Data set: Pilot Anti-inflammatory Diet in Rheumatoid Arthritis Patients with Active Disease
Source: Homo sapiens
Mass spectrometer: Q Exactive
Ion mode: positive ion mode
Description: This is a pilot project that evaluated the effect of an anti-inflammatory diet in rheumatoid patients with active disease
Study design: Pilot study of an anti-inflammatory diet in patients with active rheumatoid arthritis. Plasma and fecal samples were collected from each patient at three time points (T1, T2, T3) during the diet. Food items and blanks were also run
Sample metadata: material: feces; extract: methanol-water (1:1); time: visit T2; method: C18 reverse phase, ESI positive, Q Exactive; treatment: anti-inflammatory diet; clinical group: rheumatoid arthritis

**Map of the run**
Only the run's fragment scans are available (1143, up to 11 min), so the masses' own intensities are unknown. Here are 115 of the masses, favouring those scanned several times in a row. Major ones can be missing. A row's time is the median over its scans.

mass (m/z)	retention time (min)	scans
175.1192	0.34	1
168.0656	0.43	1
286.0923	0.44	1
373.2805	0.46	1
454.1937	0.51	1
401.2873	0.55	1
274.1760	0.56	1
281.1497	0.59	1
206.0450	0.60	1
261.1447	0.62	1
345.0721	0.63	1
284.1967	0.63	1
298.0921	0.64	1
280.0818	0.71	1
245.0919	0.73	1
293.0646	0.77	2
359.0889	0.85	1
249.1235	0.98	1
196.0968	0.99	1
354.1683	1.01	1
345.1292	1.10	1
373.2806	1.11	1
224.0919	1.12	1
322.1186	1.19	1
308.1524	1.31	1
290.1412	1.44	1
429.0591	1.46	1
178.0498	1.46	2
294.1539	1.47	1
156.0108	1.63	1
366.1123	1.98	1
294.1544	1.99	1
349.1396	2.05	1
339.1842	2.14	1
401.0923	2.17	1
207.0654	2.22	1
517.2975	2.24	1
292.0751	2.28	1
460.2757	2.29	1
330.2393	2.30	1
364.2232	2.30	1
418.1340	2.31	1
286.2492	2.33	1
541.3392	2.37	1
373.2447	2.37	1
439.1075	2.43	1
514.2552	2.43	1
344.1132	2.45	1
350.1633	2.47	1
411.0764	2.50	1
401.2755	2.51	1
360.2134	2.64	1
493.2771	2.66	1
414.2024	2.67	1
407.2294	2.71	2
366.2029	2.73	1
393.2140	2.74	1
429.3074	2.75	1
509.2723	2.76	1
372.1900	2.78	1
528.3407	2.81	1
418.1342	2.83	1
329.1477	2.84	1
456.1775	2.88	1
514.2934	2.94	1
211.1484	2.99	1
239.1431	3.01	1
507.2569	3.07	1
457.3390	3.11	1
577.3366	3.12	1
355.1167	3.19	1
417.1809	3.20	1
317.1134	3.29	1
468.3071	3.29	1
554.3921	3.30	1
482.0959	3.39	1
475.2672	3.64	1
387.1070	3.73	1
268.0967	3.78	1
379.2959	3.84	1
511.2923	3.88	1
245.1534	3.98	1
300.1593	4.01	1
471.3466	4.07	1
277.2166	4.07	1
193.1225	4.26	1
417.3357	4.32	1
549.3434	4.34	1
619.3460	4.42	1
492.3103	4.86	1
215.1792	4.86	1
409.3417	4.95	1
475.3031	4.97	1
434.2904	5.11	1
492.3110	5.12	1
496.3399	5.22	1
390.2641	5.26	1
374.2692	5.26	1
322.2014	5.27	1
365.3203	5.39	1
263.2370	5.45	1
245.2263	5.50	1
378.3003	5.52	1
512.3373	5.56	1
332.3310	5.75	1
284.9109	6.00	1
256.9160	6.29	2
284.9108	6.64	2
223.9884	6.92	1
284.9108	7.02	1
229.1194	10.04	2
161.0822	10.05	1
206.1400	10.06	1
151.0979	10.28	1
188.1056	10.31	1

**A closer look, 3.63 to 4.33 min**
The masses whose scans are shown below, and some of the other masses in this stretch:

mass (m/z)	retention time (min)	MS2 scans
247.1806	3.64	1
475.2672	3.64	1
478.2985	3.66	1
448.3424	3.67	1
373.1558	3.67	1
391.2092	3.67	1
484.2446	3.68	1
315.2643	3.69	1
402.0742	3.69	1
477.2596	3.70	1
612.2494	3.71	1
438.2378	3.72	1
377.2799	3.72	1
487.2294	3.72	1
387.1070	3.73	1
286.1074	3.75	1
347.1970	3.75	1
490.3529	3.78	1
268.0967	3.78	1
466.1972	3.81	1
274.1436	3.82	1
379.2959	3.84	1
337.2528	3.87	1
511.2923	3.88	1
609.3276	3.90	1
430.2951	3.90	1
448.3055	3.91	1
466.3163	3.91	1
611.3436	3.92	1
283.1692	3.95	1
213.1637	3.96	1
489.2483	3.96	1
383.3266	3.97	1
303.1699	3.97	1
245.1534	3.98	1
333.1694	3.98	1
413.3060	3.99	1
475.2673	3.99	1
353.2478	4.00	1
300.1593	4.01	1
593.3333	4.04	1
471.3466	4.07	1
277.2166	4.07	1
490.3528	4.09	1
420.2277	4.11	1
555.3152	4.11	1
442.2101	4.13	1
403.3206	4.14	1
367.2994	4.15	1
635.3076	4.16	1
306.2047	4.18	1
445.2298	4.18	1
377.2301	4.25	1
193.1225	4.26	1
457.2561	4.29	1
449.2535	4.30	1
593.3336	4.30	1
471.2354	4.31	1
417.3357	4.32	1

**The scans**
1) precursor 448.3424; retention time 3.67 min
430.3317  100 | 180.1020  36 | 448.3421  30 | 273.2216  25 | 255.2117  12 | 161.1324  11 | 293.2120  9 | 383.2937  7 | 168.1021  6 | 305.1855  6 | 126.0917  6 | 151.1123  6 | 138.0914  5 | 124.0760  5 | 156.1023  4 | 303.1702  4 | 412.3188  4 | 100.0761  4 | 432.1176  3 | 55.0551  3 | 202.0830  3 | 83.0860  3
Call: Ion formula C27H46NO4+; adduct and structure open. (p = 0.97). Likely class: Steroids and steroid derivatives. A better scan would help confirm this.
Peak assignments: 124.0760 = C7H10NO+; 126.0917 = C7H12NO+; 138.0914 = C8H12NO+; 151.1123 = C10H15O+; 156.1023 = C8H14NO2+; 161.1324 = C12H17+; 168.1021 = C9H14NO2+; 180.1020 = C10H14NO2+; 255.2117 = C19H27+; 273.2216 = C19H29O+; 293.2120 = C18H29O3+; 383.2937 = C26H39O2+; 430.3317 = C27H44NO3+ loss of H2O; 448.3421 = C27H46NO4+ precursor

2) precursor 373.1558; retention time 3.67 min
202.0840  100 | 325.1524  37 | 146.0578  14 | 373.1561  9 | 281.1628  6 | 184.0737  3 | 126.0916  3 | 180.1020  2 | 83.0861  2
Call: Losses from the precursor: CH4S to 325.1524. Tentative formulas, best first: C18H26N2NaO3S+ 0.11. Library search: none.

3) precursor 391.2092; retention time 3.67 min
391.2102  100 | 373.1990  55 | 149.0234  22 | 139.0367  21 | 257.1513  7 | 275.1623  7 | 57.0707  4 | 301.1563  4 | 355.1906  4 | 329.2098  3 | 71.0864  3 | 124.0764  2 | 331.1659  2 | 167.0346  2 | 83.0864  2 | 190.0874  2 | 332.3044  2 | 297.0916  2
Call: Likely formula C20H32O6 ([M+Na]+, ion C20H32NaO6+). (p = 0.97). Likely class: Fatty Acyls.
Peak assignments: 57.0707 = C4H9+; 71.0864 = C5H11+; 139.0367 = C5H8NaO3+; 149.0234 = C8H5O3+; 257.1513 = C15H22NaO2+; 275.1623 = C15H24NaO3+; 329.2098 = C19H30NaO3+ loss of CH2O3; 373.1990 = C20H30NaO5+ loss of H2O; 391.2102 = C20H32NaO6+ precursor

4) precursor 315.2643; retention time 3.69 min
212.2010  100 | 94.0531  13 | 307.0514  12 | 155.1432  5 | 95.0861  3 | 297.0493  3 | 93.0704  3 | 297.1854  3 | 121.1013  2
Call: [M+H]+ of C17H34N2O3; best candidate, uncertain: 2-[3-(decanoylamino)propyl-dimethylazaniumyl]acetate, CCCCCCCCCC(=O)NCCC[N+](C)(C)CC(=O)[O-]. (p = 0.63). Likely class: Carboxylic acids and derivatives.
Ranked candidates for C17H34N2O3 [M+H]+: 63% 2-[3-(decanoylamino)propyl-dimethylazaniumyl]acetate, CCCCCCCCCC(=O)NCCC[N+](C)(C)CC(=O)[O-]; 37% none of these
Peak assignments: 94.0531 = C5H6N2+•; 155.1432 = C10H19O+; 212.2010 = C13H26NO+

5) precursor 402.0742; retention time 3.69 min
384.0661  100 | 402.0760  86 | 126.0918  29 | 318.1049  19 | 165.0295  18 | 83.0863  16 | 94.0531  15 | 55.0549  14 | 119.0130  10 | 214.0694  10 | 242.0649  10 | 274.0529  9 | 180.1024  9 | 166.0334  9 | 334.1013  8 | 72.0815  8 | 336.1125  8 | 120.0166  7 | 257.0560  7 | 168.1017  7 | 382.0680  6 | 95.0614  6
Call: By mass alone: 126.0918 C7H12NO+, 83.0863 C6H11+, 55.0549 C4H7+. Formula: undetermined. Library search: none.

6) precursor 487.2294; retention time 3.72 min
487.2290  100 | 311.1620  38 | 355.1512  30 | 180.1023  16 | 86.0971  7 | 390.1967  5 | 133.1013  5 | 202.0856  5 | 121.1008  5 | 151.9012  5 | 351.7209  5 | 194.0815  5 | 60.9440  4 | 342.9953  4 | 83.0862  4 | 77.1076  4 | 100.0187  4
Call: By mass alone: 133.1013 C10H13+, 121.1008 C9H13+, 86.0971 C5H12N+, 83.0862 C6H11+. Possible markers: 86.0971 (leucine or isoleucine immonium). Formula: undetermined. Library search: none.

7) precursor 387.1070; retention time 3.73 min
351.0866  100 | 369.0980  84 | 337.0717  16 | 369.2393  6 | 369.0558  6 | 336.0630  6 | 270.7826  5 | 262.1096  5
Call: Likely formula C20H18O8 ([M+H]+, ion C20H19O8+). (p = 0.97).
Ranked candidates for C20H18O8 [M+H]+: 21% Diferulic acid, COc1cc(C=CC(=O)O)cc(-c2cc(C=CC(=O)O)cc(OC)c2O)c1O; 3% versicolorone, CC(=O)CCC(CO)c1c(O)cc2c(c1O)C(=O)c1c(O)cc(O)cc1C2=O; 3% CC(=O)CCCC(O)c1c(O)cc2c(c1O)C(=O)c1c(O)cc(O)cc1C2=O; 73% none of these
Peak assignments: 337.0717 = C19H13O6+; 351.0866 = C20H15O6+ loss of 2 H2O; 369.0980 = C20H17O7+ loss of H2O

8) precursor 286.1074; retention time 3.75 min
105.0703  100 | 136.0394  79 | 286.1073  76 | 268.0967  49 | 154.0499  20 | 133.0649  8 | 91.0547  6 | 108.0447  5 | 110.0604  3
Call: [M+H]+ of C16H15NO4; best candidate, uncertain: 2-hydroxy-5-(3-phenylpropanoylamino)benzoic acid, O=C(CCc1ccccc1)Nc1ccc(O)c(C(=O)O)c1. (p = 0.68). Likely class: Benzene and substituted derivatives.
Ranked candidates for C16H15NO4 [M+H]+: 68% 2-hydroxy-5-(3-phenylpropanoylamino)benzoic acid, O=C(CCc1ccccc1)Nc1ccc(O)c(C(=O)O)c1; 32% none of these
Peak assignments: 91.0547 = C7H7+; 105.0703 = C8H9+; 108.0447 = C6H6NO+; 133.0649 = C9H9O+; 136.0394 = C7H6NO2+; 154.0499 = C7H8NO3+; 268.0967 = C16H14NO3+ loss of H2O; 286.1073 = C16H16NO4+ precursor

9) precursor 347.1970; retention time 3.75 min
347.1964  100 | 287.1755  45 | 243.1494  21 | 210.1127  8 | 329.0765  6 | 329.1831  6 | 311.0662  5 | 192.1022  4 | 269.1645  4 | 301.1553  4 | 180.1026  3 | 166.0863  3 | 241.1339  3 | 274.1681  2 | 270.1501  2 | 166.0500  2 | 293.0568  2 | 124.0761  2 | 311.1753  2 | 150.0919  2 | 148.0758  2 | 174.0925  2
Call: Tentative composition C19H27N2O4+. (p = 0.71).
Peak assignments: 166.0500 = C8H8NO3+; 166.0863 = C9H12NO2+; 180.1026 = C10H14NO2+; 192.1022 = C11H14NO2+; 210.1127 = C11H16NO3+; 241.1339 = C15H17N2O+; 243.1494 = C15H19N2O+; 269.1645 = C17H21N2O+ loss of C2H6O3; 270.1501 = C17H20NO2+ loss of C2H7NO2; 287.1755 = C17H23N2O2+ loss of C2H4O2; 301.1553 = C17H21N2O3+ loss of C2H6O; 347.1964 = C19H27N2O4+ precursor

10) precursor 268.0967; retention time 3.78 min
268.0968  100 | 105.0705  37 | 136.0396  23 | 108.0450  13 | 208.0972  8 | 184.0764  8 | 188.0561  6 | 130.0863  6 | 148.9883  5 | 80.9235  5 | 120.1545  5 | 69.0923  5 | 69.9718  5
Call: Comes out with scan 8, and the two masses fit one molecule, C16H15NO4, as [M+H]+ there and [M+H-H2O]+ here. That would make the ion C16H14NO3+.
Peak assignments: 105.0705 = C8H9+; 108.0450 = C6H6NO+; 136.0396 = C7H6NO2+; 184.0764 = C12H10NO+ loss of C4H4O2; 268.0968 = C16H14NO3+ precursor

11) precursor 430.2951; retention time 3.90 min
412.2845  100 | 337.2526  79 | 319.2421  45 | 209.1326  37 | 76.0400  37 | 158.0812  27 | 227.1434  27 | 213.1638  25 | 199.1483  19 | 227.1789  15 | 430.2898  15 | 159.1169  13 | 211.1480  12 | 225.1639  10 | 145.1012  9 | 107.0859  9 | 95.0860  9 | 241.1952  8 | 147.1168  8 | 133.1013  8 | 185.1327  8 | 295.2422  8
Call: Ion formula C26H40NO4+; adduct and structure open. (p = 1.00). Likely class: Steroids and steroid derivatives.
Peak assignments: 76.0400 = C2H6NO2+; 95.0860 = C7H11+; 107.0859 = C8H11+; 133.1013 = C10H13+; 145.1012 = C11H13+; 147.1168 = C11H15+; 158.0812 = C7H12NO3+; 159.1169 = C12H15+; 185.1327 = C14H17+; 199.1483 = C15H19+; 209.1326 = C16H17+; 211.1480 = C16H19+; 213.1638 = C16H21+; 225.1639 = C17H21+; 227.1434 = C16H19O+; 227.1789 = C17H23+; 241.1952 = C18H25+; 295.2422 = C22H31+; 319.2421 = C24H31+; 337.2526 = C24H33O+ loss of C2H7NO3; 412.2845 = C26H38NO3+ loss of H2O

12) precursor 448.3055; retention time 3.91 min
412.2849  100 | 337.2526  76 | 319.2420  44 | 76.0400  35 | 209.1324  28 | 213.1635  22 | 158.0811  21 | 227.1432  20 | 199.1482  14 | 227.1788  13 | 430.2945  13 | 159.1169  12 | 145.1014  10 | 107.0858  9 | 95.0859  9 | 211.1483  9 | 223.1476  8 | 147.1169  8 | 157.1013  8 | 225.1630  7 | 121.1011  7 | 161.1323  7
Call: Neutral formula C26H43NO6 ([M+H-H2O]+); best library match glycocholic acid, SMILES CC(CCC(O)=NCC(=O)O)C1CCC2C3C(O)CC4CC(O)CCC4(C)C3CC(O)C12C. Class: Lipids and lipid-like molecules / Steroids and steroid derivatives.
Peak assignments: 76.0400 = C2H6NO2+; 95.0859 = C7H11+; 107.0858 = C8H11+; 121.1011 = C9H13+; 145.1014 = C11H13+; 147.1169 = C11H15+; 157.1013 = C12H13+; 158.0811 = C7H12NO3+ (piece *C(C)CCC(O)=NCC(=O)O); 159.1169 = C12H15+; 161.1323 = C12H17+; 199.1482 = C15H19+; 209.1324 = C16H17+; 211.1483 = C16H19+; 213.1635 = C16H21+; 223.1476 = C17H19+; 227.1432 = C16H19O+; 319.2420 = C24H31+; 337.2526 = C24H33O+; 412.2849 = C26H38NO3+ loss of 2 H2O; 430.2945 = C26H40NO4+ loss of H2O

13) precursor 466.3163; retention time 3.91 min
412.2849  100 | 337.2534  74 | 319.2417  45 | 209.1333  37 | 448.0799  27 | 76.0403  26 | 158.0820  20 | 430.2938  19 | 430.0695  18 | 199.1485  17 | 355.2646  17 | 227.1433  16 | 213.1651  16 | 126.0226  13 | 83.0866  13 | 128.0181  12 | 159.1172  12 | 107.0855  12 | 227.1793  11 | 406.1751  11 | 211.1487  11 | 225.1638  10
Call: Elutes with scan 12, and the two masses fit one molecule, C26H43NO6, as [M+H-H2O]+ there and [M+H]+ here. C26H43NO6, [M+H]+: glycocholic acid or an isomer (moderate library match). CC(CCC(O)=NCC(=O)O)C1CCC2C3C(O)CC4CC(O)CCC4(C)C3CC(O)C12C. Belongs to Lipids and lipid-like molecules / Steroids and steroid derivatives.
Peak assignments: 76.0403 = C2H6NO2+; 107.0855 = C8H11+; 158.0820 = C7H12NO3+; 159.1172 = C12H15+; 199.1485 = C15H19+; 209.1333 = C16H17+; 211.1487 = C16H19+; 213.1651 = C16H21+; 225.1638 = C17H21+; 227.1433 = C16H19O+; 227.1793 = C17H23+; 319.2417 = C24H31+; 337.2534 = C24H33O+; 355.2646 = C24H35O2+; 412.2849 = C26H38NO3+ loss of 3 H2O

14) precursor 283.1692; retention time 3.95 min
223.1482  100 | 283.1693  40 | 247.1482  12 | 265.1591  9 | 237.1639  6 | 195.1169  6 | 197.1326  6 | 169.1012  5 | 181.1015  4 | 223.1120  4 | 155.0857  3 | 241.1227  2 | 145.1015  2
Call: Ion formula C19H23O2+; adduct and structure open. (p = 1.00).
Peak assignments: 169.1012 = C13H13+; 181.1015 = C14H13+; 195.1169 = C15H15+ loss of C4H8O2; 197.1326 = C15H17+ loss of C4H6O2; 223.1482 = C17H19+ loss of C2H4O2; 237.1639 = C18H21+ loss of CH2O2; 247.1482 = C19H19+ loss of 2 H2O; 265.1591 = C19H21O+ loss of H2O; 283.1693 = C19H23O2+ precursor

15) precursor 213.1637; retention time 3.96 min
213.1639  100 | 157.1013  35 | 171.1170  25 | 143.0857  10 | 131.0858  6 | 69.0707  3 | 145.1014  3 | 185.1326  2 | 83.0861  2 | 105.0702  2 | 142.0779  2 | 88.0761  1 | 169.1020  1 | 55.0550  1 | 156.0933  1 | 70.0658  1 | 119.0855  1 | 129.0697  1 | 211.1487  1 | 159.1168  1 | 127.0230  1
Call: Ion formula C16H21+; adduct and structure open. (p = 1.00).
Peak assignments: 69.0707 = C5H9+; 83.0861 = C6H11+; 105.0702 = C8H9+; 131.0858 = C10H11+ loss of C6H10; 143.0857 = C11H11+ loss of C5H10; 145.1014 = C11H13+ loss of C5H8; 157.1013 = C12H13+ loss of C4H8; 171.1170 = C13H15+ loss of C3H6; 185.1326 = C14H17+ loss of C2H4; 213.1639 = C16H21+ precursor

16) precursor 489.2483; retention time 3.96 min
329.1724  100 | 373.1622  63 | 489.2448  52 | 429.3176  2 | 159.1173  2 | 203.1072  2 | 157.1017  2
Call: Likely formula C25H38O8 ([M+Na]+, ion C25H38NaO8+). (p = 0.95).
Ranked candidates for C25H38O8 [M+Na]+: 24% CCC(C)(C)C(=O)OC1CC(C(=O)O)C=C2C=CC(C)C(CCC(O)CC(O)CC(=O)O)C21; 76% none of these
Peak assignments: 329.1724 = C18H26NaO4+; 373.1622 = C19H26NaO6+; 489.2448 = C25H38NaO8+ precursor

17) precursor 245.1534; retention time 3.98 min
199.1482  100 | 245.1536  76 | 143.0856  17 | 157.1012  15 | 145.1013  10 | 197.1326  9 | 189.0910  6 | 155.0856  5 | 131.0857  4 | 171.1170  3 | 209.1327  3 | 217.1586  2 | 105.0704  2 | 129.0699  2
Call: Ion formula C16H21O2+; adduct and structure open. (p = 1.00).
Peak assignments: 143.0856 = C11H11+; 145.1013 = C11H13+; 155.0856 = C12H11+ loss of C4H10O2; 157.1012 = C12H13+ loss of C4H8O2; 189.0910 = C12H13O2+ loss of C4H8; 197.1326 = C15H17+ loss of CH4O2; 199.1482 = C15H19+ loss of CH2O2; 245.1536 = C16H21O2+ precursor

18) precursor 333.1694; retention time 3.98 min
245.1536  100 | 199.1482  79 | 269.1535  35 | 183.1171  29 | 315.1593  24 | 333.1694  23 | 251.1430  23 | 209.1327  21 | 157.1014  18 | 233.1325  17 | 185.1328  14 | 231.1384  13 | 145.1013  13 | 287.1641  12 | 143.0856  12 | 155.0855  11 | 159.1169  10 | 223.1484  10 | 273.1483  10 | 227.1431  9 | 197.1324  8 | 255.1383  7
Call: Ion formula C19H25O5+; adduct and structure open. (p = 0.99).
Peak assignments: 143.0856 = C11H11+; 145.1013 = C11H13+; 155.0855 = C12H11+; 157.1014 = C12H13+; 159.1169 = C12H15+; 183.1171 = C14H15+; 185.1328 = C14H17+; 197.1324 = C15H17+; 199.1482 = C15H19+; 209.1327 = C16H17+; 223.1484 = C17H19+; 227.1431 = C16H19O+; 231.1384 = C15H19O2+; 233.1325 = C18H17+; 245.1536 = C16H21O2+ loss of C3H4O3; 251.1430 = C18H19O+; 255.1383 = C17H19O2+ loss of C2H6O3; 269.1535 = C18H21O2+ loss of CH2O2 + H2O; 273.1483 = C17H21O3+ loss of C2H4O2; 287.1641 = C18H23O3+ loss of CH2O2; 315.1593 = C19H23O4+ loss of H2O; 333.1694 = C19H25O5+ precursor

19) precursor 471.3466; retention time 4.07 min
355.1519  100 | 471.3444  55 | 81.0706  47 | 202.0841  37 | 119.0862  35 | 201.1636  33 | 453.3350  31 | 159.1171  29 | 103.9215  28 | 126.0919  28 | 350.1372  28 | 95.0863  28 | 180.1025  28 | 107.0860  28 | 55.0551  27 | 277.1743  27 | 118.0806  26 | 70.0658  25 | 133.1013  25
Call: By mass alone: 159.1171 C12H15+, 133.1013 C10H13+, 126.0919 C7H12NO+, 119.0862 C9H11+, 107.0860 C8H11+, 95.0863 C7H11+, 81.0706 C6H9+, 70.0658 C4H8N+. Possible markers: 70.0658 (proline immonium). Formula: undetermined. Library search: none.

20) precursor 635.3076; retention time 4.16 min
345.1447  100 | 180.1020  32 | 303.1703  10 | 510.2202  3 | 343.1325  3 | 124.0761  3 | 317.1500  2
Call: Likely formula C34H42N4O8 ([M+H]+, ion C34H43N4O8+). (p = 0.85). Likely class: Tetrapyrroles and derivatives.
Peak assignments: 180.1020 = C10H14NO2+; 303.1703 = C17H23N2O3+; 345.1447 = C18H21N2O5+

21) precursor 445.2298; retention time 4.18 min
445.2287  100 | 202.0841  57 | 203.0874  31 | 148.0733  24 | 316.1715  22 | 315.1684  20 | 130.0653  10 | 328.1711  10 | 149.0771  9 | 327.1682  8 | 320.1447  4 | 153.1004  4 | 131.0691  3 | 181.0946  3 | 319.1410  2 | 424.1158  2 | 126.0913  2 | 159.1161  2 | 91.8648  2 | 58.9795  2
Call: Tentative composition C25H31N3NaO3+. What was isolated is the M+1 isotope of that ion. (p = 0.83)

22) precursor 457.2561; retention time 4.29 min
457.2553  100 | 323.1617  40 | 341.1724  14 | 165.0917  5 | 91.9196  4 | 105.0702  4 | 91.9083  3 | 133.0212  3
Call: [M+Na]+ of C25H38O6; a weak lead is 6`-Hydroxymethyl Simvastatin, CCC(C)(C)C(=O)OC1CC(CO)C=C2C=CC(C)C(CCC3CC(O)CC(=O)O3)C21 or something close to it. (p = 0.59).
Ranked candidates for C25H38O6 [M+Na]+: 6% 6`-Hydroxymethyl Simvastatin, CCC(C)(C)C(=O)OC1CC(CO)C=C2C=CC(C)C(CCC3CC(O)CC(=O)O3)C21; 6% 6-Hydroxysimvastatin, (6S)-, CCC(C)(C)C(=O)OC1CC(C)(O)C=C2C=CC(C)C(CCC3CC(O)CC(=O)O3)C21; 5% CCC(C)(C)C(=O)OC1CC(C)C(O)C2=C1C(CCC1CC(O)CC(=O)O1)C(C)C=C2; 3% CCC(C)(C)C(=O)OC1CC(C)CC2=CC(=O)C(C)C(CCC3CC(O)CC(=O)O3)C21 (in silico); 80% none of these
Peak assignments: 105.0702 = C8H9+; 165.0917 = C10H13O2+; 323.1617 = C19H24NaO3+; 341.1724 = C19H26NaO4+; 457.2553 = C25H38NaO6+ precursor

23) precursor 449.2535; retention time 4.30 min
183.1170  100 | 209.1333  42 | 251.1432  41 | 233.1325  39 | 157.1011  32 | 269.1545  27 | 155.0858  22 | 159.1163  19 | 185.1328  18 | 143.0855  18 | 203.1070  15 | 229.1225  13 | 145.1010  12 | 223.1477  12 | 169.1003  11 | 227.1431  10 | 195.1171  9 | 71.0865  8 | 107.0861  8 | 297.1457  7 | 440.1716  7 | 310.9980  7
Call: [M+H]+ of C25H36O7; a weak lead is CCC(C)(C)C(=O)OC1CC(C(=O)O)C=C2C=CC(C)C(CCC3CC(O)CC(=O)O3)C21 or something close to it. (p = 0.51).
Ranked candidates for C25H36O7 [M+H]+: 26% CCC(C)(C)C(=O)OC1CC(C(=O)O)C=C2C=CC(C)C(CCC3CC(O)CC(=O)O3)C21; 5% CCC(C)(C)C(=O)OC1(C(=O)O)CC=CC2=CCC(C)C(CCC3CC(O)CC(=O)O3)C21; 69% none of these
Peak assignments: 71.0865 = C5H11+; 107.0861 = C8H11+; 143.0855 = C11H11+; 145.1010 = C11H13+; 155.0858 = C12H11+; 157.1011 = C12H13+; 159.1163 = C12H15+; 183.1170 = C14H15+; 185.1328 = C14H17+; 195.1171 = C15H15+; 203.1070 = C13H15O2+; 209.1333 = C16H17+; 223.1477 = C17H19+; 227.1431 = C16H19O+; 229.1225 = C15H17O2+; 233.1325 = C18H17+; 269.1545 = C18H21O2+

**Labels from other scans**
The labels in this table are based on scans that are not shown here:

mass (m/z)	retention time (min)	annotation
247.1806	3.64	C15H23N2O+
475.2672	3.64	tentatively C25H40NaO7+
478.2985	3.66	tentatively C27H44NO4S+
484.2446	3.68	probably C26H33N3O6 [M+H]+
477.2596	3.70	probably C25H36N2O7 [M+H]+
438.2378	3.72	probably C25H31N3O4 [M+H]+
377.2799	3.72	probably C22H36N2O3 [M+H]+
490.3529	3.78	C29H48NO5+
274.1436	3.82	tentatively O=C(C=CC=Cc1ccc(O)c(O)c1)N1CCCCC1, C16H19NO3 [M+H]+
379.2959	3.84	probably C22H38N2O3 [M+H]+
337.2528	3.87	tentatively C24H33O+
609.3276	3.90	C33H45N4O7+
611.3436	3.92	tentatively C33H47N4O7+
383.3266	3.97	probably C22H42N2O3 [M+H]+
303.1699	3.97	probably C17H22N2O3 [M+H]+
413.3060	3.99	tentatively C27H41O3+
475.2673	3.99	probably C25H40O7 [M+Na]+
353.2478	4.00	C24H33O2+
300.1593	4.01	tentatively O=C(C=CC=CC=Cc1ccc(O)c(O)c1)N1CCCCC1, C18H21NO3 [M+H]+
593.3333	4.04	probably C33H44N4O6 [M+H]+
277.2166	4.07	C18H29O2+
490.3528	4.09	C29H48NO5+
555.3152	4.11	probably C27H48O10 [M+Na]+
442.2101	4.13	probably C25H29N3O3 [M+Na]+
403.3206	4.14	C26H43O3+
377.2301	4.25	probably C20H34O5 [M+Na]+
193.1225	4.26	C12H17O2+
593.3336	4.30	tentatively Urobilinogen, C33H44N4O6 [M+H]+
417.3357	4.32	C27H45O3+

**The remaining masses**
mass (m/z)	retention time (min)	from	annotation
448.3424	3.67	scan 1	probably C27H46NO4+
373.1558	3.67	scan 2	no label
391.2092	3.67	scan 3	probably C20H32O6 [M+Na]+
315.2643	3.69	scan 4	tentatively 2-[3-(decanoylamino)propyl-dimethylazaniumyl]acetate, C17H34N2O3 [M+H]+, usually a lab contaminant
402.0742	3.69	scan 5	no label
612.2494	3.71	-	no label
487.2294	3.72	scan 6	no label
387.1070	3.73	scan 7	probably C20H18O8 [M+H]+
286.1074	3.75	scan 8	tentatively 2-hydroxy-5-(3-phenylpropanoylamino)benzoic acid, C16H15NO4 [M+H]+
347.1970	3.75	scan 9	tentatively C19H27N2O4+
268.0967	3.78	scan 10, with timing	probably [M+H-H2O]+ of the molecule that gives 286.1074 (C16H15NO4)
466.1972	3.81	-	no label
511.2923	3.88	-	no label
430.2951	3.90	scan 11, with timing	probably [M+H-2H2O]+ of the molecule that gives 448.3055 (putatively glycocholic acid)
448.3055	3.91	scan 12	putatively glycocholic acid, C26H43NO6 [M+H-H2O]+
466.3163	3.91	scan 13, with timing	probably [M+H]+ of the molecule that gives 448.3055 (putatively glycocholic acid)
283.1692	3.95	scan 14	C19H23O2+
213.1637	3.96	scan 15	C16H21+
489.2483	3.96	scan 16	probably C25H38O8 [M+Na]+
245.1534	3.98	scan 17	C16H21O2+
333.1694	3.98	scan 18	C19H25O5+
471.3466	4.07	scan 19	no label
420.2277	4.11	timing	probably [M+H]+ of the molecule that gives 442.2101 (C25H29N3O3)
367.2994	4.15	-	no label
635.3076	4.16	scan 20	probably C34H42N4O8 [M+H]+
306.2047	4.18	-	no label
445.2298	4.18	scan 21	perhaps an isotope peak of C25H31N3NaO3+
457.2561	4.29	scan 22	tentatively 6`-Hydroxymethyl Simvastatin or an isomer, C25H38O6 [M+Na]+
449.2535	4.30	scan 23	tentatively CCC(C)(C)C(=O)OC1CC(C(=O)O)C=C2C=CC(C)C(CCC3CC(O)CC(=O)O3)C21 or an isomer, C25H36O7 [M+H]+
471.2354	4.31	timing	probably [M+Na]+ of the molecule that gives 449.2535 (C25H36O7)

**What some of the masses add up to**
- At 3.75 min, 2 masses probably come from one molecule, tentatively 2-hydroxy-5-(3-phenylpropanoylamino)benzoic acid (C16H15NO4): 286.1074 [M+H]+ and 268.0967 [M+H-H2O]+.
- At 3.91 min, 3 masses probably come from one molecule, putatively glycocholic acid (C26H43NO6): 448.3055 [M+H-H2O]+, 466.3163 [M+H]+ and 430.2951 [M+H-2H2O]+.
- At 4.13 min, 2 masses probably come from one molecule, C25H29N3O3: 442.2101 [M+Na]+ and 420.2277 [M+H]+.
- At 4.30 min, 2 masses probably come from one molecule, tentatively CCC(C)(C)C(=O)OC1CC(C(=O)O)C=C2C=CC(C)C(CCC3CC(O)CC(=O)O3)C21 or an isomer (C25H36O7): 449.2535 [M+H]+ and 471.2354 [M+Na]+.